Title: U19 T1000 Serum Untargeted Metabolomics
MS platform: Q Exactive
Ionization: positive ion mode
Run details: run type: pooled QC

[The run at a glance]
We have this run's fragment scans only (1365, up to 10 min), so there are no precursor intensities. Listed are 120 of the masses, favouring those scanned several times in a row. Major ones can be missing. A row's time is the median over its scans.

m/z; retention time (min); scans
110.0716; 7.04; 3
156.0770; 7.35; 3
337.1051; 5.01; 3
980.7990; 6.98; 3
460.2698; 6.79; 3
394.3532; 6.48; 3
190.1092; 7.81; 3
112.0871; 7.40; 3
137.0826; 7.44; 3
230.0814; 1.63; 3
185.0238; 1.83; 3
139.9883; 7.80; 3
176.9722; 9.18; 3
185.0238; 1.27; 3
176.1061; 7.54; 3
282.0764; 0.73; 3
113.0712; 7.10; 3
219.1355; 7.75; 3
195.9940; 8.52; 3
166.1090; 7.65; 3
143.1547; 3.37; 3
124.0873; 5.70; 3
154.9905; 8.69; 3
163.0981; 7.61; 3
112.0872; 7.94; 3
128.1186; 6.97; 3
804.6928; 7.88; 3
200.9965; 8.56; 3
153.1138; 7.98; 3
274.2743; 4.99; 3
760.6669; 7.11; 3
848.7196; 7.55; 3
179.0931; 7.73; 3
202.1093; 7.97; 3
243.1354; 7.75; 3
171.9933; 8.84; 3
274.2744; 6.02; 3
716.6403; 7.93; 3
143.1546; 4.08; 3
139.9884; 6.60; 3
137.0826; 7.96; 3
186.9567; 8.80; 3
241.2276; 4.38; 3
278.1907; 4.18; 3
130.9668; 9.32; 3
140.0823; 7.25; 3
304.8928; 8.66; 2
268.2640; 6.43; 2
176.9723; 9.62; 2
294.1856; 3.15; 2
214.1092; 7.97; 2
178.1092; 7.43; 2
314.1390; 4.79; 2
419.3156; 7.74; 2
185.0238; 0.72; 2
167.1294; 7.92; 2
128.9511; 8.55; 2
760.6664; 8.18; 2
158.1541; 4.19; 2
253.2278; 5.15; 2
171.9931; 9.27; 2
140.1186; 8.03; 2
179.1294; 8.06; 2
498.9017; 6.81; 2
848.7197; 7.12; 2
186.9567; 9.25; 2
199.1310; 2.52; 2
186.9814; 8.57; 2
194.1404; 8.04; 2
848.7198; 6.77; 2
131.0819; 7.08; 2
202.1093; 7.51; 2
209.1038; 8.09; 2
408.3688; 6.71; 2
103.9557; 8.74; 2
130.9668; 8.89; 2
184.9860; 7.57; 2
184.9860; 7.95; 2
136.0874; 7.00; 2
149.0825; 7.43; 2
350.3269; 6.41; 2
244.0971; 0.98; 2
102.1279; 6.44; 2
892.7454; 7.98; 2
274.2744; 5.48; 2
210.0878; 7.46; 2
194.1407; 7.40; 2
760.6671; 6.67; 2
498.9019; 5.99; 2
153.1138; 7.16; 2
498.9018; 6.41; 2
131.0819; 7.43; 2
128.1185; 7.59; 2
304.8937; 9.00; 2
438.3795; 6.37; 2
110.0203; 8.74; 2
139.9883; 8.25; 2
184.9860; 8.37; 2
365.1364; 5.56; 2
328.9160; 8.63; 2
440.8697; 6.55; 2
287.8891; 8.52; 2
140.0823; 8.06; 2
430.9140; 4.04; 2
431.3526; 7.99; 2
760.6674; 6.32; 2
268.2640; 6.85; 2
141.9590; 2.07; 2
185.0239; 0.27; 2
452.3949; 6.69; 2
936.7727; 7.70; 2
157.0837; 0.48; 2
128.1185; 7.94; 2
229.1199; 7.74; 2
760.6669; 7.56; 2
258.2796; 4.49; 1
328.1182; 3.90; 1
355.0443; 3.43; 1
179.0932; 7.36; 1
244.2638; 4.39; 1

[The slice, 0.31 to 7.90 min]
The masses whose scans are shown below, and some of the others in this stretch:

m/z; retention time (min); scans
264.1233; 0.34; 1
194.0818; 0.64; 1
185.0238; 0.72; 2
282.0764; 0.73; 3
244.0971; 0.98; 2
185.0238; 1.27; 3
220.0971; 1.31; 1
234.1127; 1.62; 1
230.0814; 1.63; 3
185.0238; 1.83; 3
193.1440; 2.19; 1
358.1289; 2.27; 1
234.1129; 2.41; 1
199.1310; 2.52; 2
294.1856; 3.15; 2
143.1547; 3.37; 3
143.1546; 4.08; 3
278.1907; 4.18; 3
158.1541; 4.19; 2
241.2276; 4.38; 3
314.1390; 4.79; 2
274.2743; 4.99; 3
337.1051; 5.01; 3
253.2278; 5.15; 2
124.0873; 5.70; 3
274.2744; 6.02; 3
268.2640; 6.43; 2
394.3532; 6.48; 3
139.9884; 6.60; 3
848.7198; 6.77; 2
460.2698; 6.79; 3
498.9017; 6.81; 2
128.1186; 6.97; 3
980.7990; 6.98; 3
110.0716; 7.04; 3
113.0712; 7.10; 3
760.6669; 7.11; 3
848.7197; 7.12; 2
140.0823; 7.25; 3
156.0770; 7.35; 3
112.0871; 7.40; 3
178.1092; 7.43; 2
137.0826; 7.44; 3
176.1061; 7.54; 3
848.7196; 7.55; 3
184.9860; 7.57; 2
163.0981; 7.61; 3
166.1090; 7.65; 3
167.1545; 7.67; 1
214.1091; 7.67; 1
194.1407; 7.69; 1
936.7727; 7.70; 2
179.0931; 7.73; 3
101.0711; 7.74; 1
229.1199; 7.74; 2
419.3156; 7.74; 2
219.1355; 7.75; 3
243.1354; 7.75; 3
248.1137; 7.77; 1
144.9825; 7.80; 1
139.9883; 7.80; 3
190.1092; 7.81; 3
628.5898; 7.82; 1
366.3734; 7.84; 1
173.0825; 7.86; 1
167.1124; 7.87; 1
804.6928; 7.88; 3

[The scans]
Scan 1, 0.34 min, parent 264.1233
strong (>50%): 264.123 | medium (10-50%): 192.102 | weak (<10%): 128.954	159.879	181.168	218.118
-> The ion is C14H18NO4+.
Peak assignments: m/z 192.102 C11H14NO2+ (C3H4O2 lost); m/z 218.118 C13H16NO2+ (CH2O2 lost); m/z 264.123 C14H18NO4+ precursor

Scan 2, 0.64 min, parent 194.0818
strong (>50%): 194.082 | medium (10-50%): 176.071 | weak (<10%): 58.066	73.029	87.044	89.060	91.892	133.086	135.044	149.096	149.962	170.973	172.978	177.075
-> Tentative composition C10H12NO3+.
Peak assignments: m/z 58.066 C3H8N+ (C7H4O3 lost); m/z 73.029 C3H5O2+ (C7H7NO lost); m/z 87.044 C4H7O2+ (C6H5NO lost); m/z 89.060 C4H9O2+ (C6H3NO lost); m/z 135.044 C8H7O2+ (C2H5NO lost); m/z 176.071 C10H10NO2+ (H2O lost); m/z 194.082 C10H12NO3+ precursor

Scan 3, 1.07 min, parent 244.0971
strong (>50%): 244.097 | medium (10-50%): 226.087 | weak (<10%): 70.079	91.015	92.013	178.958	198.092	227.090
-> Likely formula C14H13NO3 ([M+H]+, ion C14H14NO3+).
Possible structures for C14H13NO3 [M+H]+ (probability): Pyrenoline B, Cc1cc2cc3c(c(O)c2cn1)C(=O)CCC3O: 0.10; O=C1C=C2C=CC(O)CC23c2ccoc2CCN13: 0.05; none of these: 0.85
Peak assignments: m/z 198.092 C13H12NO+ (CH2O2 lost); m/z 226.087 C14H12NO2+ (H2O lost); m/z 244.097 C14H14NO3+ precursor

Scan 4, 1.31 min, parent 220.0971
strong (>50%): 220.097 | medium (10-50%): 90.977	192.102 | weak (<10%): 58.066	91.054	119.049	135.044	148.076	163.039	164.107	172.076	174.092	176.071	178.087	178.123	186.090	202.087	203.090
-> The ion is C12H14NO3+.
Peak assignments: m/z 58.066 C3H8N+ (C9H6O3 lost); m/z 91.054 C7H7+ (C5H7NO3 lost); m/z 119.049 C8H7O+ (C4H7NO2 lost); m/z 135.044 C8H7O2+ (C4H7NO lost); m/z 148.076 C9H10NO+ (C3H4O2 lost); m/z 163.039 C9H7O3+ (C3H7N lost); m/z 164.107 C10H14NO+ (C2O2 lost); m/z 172.076 C11H10NO+ (CH4O2 lost); m/z 174.092 C11H12NO+ (CH2O2 lost); m/z 176.071 C10H10NO2+ (C2H4O lost); m/z 178.087 C10H12NO2+ (C2H2O lost); m/z 192.102 C11H14NO2+ (CO lost); m/z 202.087 C12H12NO2+ (H2O lost); m/z 220.097 C12H14NO3+ precursor

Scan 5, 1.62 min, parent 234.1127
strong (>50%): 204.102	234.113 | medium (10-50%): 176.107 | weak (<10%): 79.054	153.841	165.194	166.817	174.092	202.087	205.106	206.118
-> Likely formula C13H15NO3 ([M+H]+, ion C13H16NO3+).
Peak assignments: m/z 174.092 C11H12NO+ (C2H4O2 lost); m/z 176.107 C11H14NO+ (C2H2O2 lost); m/z 202.087 C12H12NO2+ (CH4O lost); m/z 204.102 C12H14NO2+ (CH2O lost); m/z 206.118 C12H16NO2+ (CO lost); m/z 234.113 C13H16NO3+ precursor

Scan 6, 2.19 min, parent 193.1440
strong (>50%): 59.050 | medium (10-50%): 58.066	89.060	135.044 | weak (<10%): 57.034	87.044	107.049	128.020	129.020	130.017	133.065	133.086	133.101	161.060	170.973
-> Likely formula C9H20O4 ([M+H]+, ion C9H21O4+). Class: Organooxygen compounds.
Possible structures for C9H20O4 [M+H]+ (probability): 2-[2-(2-hydroxypropoxy)propoxy]propan-1-ol, CC(O)COC(C)COC(C)CO: 0.34; 3-[3-(3-hydroxypropoxy)propoxy]propan-1-ol, OCCCOCCCOCCCO: 0.28; 1-[2-(2-hydroxypropoxy)propoxy]propan-2-ol, CC(O)COCC(C)OCC(C)O: 0.05; none of these: 0.33
Peak assignments: m/z 57.034 C3H5O+; m/z 59.050 C3H7O+ (C6H14O3 lost); m/z 87.044 C4H7O2+; m/z 89.060 C4H9O2+ (C5H12O2 lost)

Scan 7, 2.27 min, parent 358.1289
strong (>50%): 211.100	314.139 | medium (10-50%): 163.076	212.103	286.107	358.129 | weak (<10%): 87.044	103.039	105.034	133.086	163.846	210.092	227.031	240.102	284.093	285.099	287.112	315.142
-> C19H20NO6+ fits the precursor's mass; [M+H]+ of C19H19NO6. Structure not assigned.
Peak assignments: m/z 87.044 C4H7O2+; m/z 103.039 C4H7O3+; m/z 105.034 C7H5O+; m/z 133.086 C6H13O3+; m/z 163.076 C10H11O2+ (C9H9NO4 lost); m/z 210.092 C14H12NO+ (C5H8O5 lost); m/z 211.100 C14H13NO+•; m/z 286.107 C16H16NO4+ (C3H4O2 lost); m/z 314.139 C18H20NO4+ (CO2 lost); m/z 358.129 C19H20NO6+ precursor

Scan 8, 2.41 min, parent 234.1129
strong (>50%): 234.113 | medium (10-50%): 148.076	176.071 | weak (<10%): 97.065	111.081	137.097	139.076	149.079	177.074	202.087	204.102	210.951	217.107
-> The ion is C13H16NO3+.
Peak assignments: m/z 97.065 C6H9O+ (C7H7NO2 lost); m/z 111.081 C7H11O+ (C6H5NO2 lost); m/z 137.097 C9H13O+ (C4H3NO2 lost); m/z 139.076 C8H11O2+ (C5H5NO lost); m/z 148.076 C9H10NO+ (C4H6O2 lost); m/z 176.071 C10H10NO2+ (C3H6O lost); m/z 202.087 C12H12NO2+ (CH4O lost); m/z 204.102 C12H14NO2+ (CH2O lost); m/z 234.113 C13H16NO3+ precursor

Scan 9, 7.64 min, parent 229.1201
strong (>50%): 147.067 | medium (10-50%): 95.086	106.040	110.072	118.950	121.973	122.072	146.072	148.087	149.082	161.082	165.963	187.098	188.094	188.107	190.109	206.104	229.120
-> Tentative composition C11H13N6+. A better scan would help confirm this.
Peak assignments: m/z 95.086 C7H11+ (C4H2N6 lost); m/z 106.040 C5H4N3+ (C6H9N3 lost); m/z 110.072 C5H8N3+ (C6H5N3 lost); m/z 122.072 C6H8N3+ (C5H5N3 lost); m/z 146.072 C8H8N3+ (C3H5N3 lost); m/z 147.067 C7H7N4+ (C4H6N2 lost); m/z 148.087 C8H10N3+ (C3H3N3 lost); m/z 149.082 C7H9N4+ (C4H4N2 lost); m/z 161.082 C8H9N4+ (C3H4N2 lost); m/z 187.098 C10H11N4+ (CH2N2 lost); m/z 188.094 C9H10N5+ (C2H3N lost); m/z 188.107 C10H12N4+•; m/z 229.120 C11H13N6+ precursor

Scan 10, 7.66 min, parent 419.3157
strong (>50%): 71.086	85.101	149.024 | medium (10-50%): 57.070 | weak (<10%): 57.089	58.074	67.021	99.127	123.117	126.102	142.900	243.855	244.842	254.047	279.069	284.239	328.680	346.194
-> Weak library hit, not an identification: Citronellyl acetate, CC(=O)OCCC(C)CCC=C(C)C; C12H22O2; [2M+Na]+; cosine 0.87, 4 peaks. Candidate ion formulas, none certain: C26H43O4+, score 0.82. If right, neutral C26H42O4, [M+H]+. Under C26H43O4+: assigned product ions: 149.024 C8H5O3+, 123.117 C9H15+, 85.101 C6H13+, 71.086 C5H11+, 57.070 C4H9+.

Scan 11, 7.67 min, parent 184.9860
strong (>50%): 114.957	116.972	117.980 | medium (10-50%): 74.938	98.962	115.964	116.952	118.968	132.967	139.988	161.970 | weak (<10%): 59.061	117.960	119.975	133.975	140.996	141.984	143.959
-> Reads as inorganic or metal-containing ion. A better scan would help confirm this.

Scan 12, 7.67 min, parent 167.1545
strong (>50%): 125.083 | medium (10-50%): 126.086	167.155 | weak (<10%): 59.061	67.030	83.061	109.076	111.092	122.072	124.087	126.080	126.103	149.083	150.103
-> Tentative composition C10H19N2+. This spectrum alone may not be enough to confirm it. Some main peaks are unassigned, so the spectrum may be mixed.

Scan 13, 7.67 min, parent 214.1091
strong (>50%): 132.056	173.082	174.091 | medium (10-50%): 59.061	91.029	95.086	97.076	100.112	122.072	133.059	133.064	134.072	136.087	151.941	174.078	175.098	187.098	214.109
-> The ion is C11H12N5+. A better scan would help confirm this.
Peak assignments: m/z 59.061 C2H7N2+ (C9H5N3 lost); m/z 91.029 C5H3N2+ (C6H9N3 lost); m/z 97.076 C5H9N2+ (C6H3N3 lost); m/z 122.072 C6H8N3+ (C5H4N2 lost); m/z 132.056 C7H6N3+ (C4H6N2 lost); m/z 133.064 C7H7N3+•; m/z 134.072 C7H8N3+ (C4H4N2 lost); m/z 136.087 C7H10N3+ (C4H2N2 lost); m/z 173.082 C9H9N4+ (C2H3N lost); m/z 174.078 C8H8N5+ (C3H4 lost); m/z 174.091 C9H10N4+•; m/z 175.098 C9H11N4+ (C2HN lost); m/z 187.098 C10H11N4+ (HCN lost); m/z 214.109 C11H12N5+ precursor

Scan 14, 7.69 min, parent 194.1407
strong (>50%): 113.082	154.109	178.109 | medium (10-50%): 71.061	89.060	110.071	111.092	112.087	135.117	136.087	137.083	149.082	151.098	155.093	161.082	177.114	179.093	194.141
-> Tentative composition C9H16N5+.
Peak assignments: m/z 71.061 C3H7N2+ (C6H9N3 lost); m/z 110.071 C5H8N3+ (C4H8N2 lost); m/z 111.092 C6H11N2+ (C3H5N3 lost); m/z 112.087 C5H10N3+ (C4H6N2 lost); m/z 113.082 C4H9N4+ (C5H7N lost); m/z 136.087 C7H10N3+ (C2H6N2 lost); m/z 137.083 C6H9N4+ (C3H7N lost); m/z 149.082 C7H9N4+ (C2H7N lost); m/z 151.098 C7H11N4+ (C2H5N lost); m/z 154.109 C6H12N5+ (C3H4 lost); m/z 178.109 C8H12N5+ (CH4 lost); m/z 194.141 C9H16N5+ precursor

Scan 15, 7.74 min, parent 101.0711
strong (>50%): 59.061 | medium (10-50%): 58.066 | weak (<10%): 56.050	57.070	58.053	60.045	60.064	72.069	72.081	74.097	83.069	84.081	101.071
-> Likely formula C4H8N2O ([M+H]+, ion C4H9N2O+).
Peak assignments: m/z 56.050 C3H6N+ (CH3NO lost); m/z 58.066 C3H8N+ (HNCO lost); m/z 59.061 C2H7N2+ (C2H2O lost); m/z 60.045 C2H6NO+ (C2H3N lost); m/z 101.071 C4H9N2O+ precursor

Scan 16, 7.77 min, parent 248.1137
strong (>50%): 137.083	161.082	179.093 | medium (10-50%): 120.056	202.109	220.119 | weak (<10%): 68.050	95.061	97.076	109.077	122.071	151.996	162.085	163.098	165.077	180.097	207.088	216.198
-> Tentative composition C11H14N5O2+.
Peak assignments: m/z 68.050 C4H6N+ (C7H8N4O2 lost); m/z 95.061 C5H7N2+ (C6H7N3O2 lost); m/z 97.076 C5H9N2+ (C6H5N3O2 lost); m/z 109.077 C6H9N2+ (C5H5N3O2 lost); m/z 120.056 C6H6N3+ (C5H8N2O2 lost); m/z 122.071 C6H8N3+ (C5H6N2O2 lost); m/z 137.083 C6H9N4+ (C5H5NO2 lost); m/z 161.082 C8H9N4+ (C3H5NO2 lost); m/z 163.098 C8H11N4+ (C3H3NO2 lost); m/z 165.077 C7H9N4O+ (C4H5NO lost); m/z 179.093 C8H11N4O+ (C3H3NO lost); m/z 202.109 C10H12N5+ (CH2O2 lost); m/z 207.088 C9H11N4O2+ (C2H3N lost); m/z 220.119 C10H14N5O+ (CO lost)

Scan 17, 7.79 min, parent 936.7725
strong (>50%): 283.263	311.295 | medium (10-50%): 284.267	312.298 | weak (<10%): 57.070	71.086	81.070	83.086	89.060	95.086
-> [M+NH4]+ of C52H102O12; probably CCCCCCCCCCCCCCCCCC(=O)OCCOCCOCCOCCOCCOCCOCCOCCOCCOC(=O)CCCCCCCCCCCCCCC or a near isomer. Class: Glycerolipids.
Peak assignments: m/z 283.263 C18H35O2+; m/z 311.295 C20H39O2+

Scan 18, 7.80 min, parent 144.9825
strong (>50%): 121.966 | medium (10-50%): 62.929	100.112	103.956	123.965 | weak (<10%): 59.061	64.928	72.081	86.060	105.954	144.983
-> Reads as inorganic or metal-containing ion.

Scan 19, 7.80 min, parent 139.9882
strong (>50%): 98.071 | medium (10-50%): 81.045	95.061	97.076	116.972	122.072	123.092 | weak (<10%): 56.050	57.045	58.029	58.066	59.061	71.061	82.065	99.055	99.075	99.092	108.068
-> Unknown.

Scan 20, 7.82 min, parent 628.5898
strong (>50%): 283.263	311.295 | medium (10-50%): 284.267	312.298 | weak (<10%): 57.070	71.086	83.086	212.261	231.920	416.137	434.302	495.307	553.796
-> Candidate ion formulas, none certain: C38H78NO5+, score 0.68. If right, neutral C38H74O5, [M+NH4]+. Under C38H78NO5+: fragment formulas: 311.295 C20H39O2+, 283.263 C18H35O2+, 83.086 C6H11+, 71.086 C5H11+, 57.070 C4H9+.

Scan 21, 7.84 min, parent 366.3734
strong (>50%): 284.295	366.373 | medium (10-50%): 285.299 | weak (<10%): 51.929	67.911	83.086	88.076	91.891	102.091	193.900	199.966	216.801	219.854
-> Tentative composition C24H48NO+. A better scan would help confirm this.
Possible structures for C24H47NO [M+H]+ (probability): N-cyclohexyloctadecanamide, CCCCCCCCCCCCCCCCCC(=O)NC1CCCCC1: 0.13; N-cyclohexyl-7-ethyl-2-pentylundecanamide, CCCCCC(CCCCC(CC)CCCC)C(=O)NC1CCCCC1: 0.03; N-(3-ethylcyclobutyl)octadecanamide, CCCCCCCCCCCCCCCCCC(=O)NC1CC(CC)C1: 0.03; none of these: 0.81
Peak assignments: m/z 83.086 C6H11+; m/z 88.076 C4H10NO+; m/z 284.295 C18H38NO+ (C6H10 lost); m/z 366.373 C24H48NO+ precursor

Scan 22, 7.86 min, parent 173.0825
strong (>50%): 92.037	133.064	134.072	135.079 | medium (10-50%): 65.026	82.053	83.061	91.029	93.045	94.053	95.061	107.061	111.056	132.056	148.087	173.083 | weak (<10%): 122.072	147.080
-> Tentative composition C9H9N4+. May be an in-source fragment.
Peak assignments: m/z 65.026 C4H3N+•; m/z 91.029 C5H3N2+ (C4H6N2 lost); m/z 92.037 C5H4N2+•; m/z 93.045 C5H5N2+ (C4H4N2 lost); m/z 94.053 C5H6N2+•; m/z 95.061 C5H7N2+ (C4H2N2 lost); m/z 107.061 C6H7N2+ (C3H2N2 lost); m/z 132.056 C7H6N3+ (C2H3N lost); m/z 133.064 C7H7N3+•; m/z 134.072 C7H8N3+ (C2HN lost); m/z 173.083 C9H9N4+ precursor

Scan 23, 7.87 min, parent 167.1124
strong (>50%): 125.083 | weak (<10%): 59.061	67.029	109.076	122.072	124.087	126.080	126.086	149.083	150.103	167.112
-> Likely formula C7H11N5 ([M+H]+, ion C7H12N5+). The selected precursor is its M+1 isotope peak.

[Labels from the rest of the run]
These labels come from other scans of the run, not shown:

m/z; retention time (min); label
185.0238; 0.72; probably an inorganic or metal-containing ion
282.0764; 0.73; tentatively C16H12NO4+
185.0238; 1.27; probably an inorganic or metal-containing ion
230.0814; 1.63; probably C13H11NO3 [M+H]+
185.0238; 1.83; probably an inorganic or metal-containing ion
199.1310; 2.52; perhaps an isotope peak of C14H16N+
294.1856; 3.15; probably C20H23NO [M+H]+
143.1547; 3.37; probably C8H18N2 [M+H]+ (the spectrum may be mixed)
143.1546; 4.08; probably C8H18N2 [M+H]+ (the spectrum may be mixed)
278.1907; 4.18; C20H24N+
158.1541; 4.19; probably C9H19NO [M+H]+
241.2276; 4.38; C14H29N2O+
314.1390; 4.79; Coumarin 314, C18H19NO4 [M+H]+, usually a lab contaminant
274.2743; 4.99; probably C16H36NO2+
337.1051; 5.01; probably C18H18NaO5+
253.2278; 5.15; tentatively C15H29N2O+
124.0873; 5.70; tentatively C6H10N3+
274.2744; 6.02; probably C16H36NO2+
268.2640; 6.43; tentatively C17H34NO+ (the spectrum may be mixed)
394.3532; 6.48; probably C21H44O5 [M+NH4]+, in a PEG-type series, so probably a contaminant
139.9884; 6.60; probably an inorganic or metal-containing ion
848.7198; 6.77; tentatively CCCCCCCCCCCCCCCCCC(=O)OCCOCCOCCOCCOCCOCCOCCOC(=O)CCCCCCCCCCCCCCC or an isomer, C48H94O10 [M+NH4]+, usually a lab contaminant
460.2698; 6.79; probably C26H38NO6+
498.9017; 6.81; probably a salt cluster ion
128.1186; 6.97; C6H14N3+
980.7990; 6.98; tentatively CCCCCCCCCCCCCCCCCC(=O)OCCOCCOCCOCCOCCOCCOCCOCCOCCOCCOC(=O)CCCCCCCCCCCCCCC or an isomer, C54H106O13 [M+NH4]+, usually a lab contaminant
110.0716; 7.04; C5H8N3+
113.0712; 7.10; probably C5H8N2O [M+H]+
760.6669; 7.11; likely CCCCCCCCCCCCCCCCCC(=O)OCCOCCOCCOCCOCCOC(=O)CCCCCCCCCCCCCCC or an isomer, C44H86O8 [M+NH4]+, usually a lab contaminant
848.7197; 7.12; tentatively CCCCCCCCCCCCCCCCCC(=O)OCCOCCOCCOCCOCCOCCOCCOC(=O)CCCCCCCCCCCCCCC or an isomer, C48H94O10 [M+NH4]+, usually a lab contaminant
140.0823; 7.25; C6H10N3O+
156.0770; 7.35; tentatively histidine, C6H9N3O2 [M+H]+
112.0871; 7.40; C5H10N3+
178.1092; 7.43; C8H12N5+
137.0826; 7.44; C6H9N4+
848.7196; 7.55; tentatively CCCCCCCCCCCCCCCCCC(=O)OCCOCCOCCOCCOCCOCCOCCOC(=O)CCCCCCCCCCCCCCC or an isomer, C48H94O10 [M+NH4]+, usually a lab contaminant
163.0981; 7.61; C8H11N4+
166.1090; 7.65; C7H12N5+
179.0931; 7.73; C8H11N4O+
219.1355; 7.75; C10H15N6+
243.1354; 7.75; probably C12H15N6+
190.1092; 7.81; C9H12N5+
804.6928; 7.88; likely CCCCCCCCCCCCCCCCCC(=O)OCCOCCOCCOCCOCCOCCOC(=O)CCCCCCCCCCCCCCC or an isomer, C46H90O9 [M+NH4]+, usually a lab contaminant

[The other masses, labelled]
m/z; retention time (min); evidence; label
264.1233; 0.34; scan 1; C14H18NO4+
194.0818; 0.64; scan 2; tentatively C10H12NO3+
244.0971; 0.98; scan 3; probably C14H13NO3 [M+H]+
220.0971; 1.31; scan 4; C12H14NO3+
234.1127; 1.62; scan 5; probably C13H15NO3 [M+H]+
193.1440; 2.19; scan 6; probably C9H20O4 [M+H]+
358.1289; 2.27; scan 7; probably C19H19NO6 [M+H]+
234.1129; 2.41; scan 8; C13H16NO3+
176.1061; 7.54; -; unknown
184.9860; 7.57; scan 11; probably an inorganic or metal-containing ion
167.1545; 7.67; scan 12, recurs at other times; tentatively C10H19N2+ (the spectrum may be mixed) (perhaps background, or a peak's tail)
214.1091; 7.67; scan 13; probably C11H12N5+
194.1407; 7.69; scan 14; tentatively C9H16N5+
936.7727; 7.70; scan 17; likely CCCCCCCCCCCCCCCCCC(=O)OCCOCCOCCOCCOCCOCCOCCOCCOCCOC(=O)CCCCCCCCCCCCCCC or an isomer, C52H102O12 [M+NH4]+, usually a lab contaminant
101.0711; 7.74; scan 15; probably C4H8N2O [M+H]+
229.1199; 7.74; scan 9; tentatively C11H13N6+
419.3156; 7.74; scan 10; unknown
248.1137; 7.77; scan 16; tentatively C11H14N5O2+
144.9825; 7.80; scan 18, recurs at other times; probably an inorganic or metal-containing ion (perhaps background, or a peak's tail)
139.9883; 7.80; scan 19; unknown
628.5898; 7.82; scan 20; unknown
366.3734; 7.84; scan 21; tentatively C24H48NO+
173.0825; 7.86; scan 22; tentatively C9H9N4+
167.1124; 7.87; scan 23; perhaps an isotope peak of C7H12N5+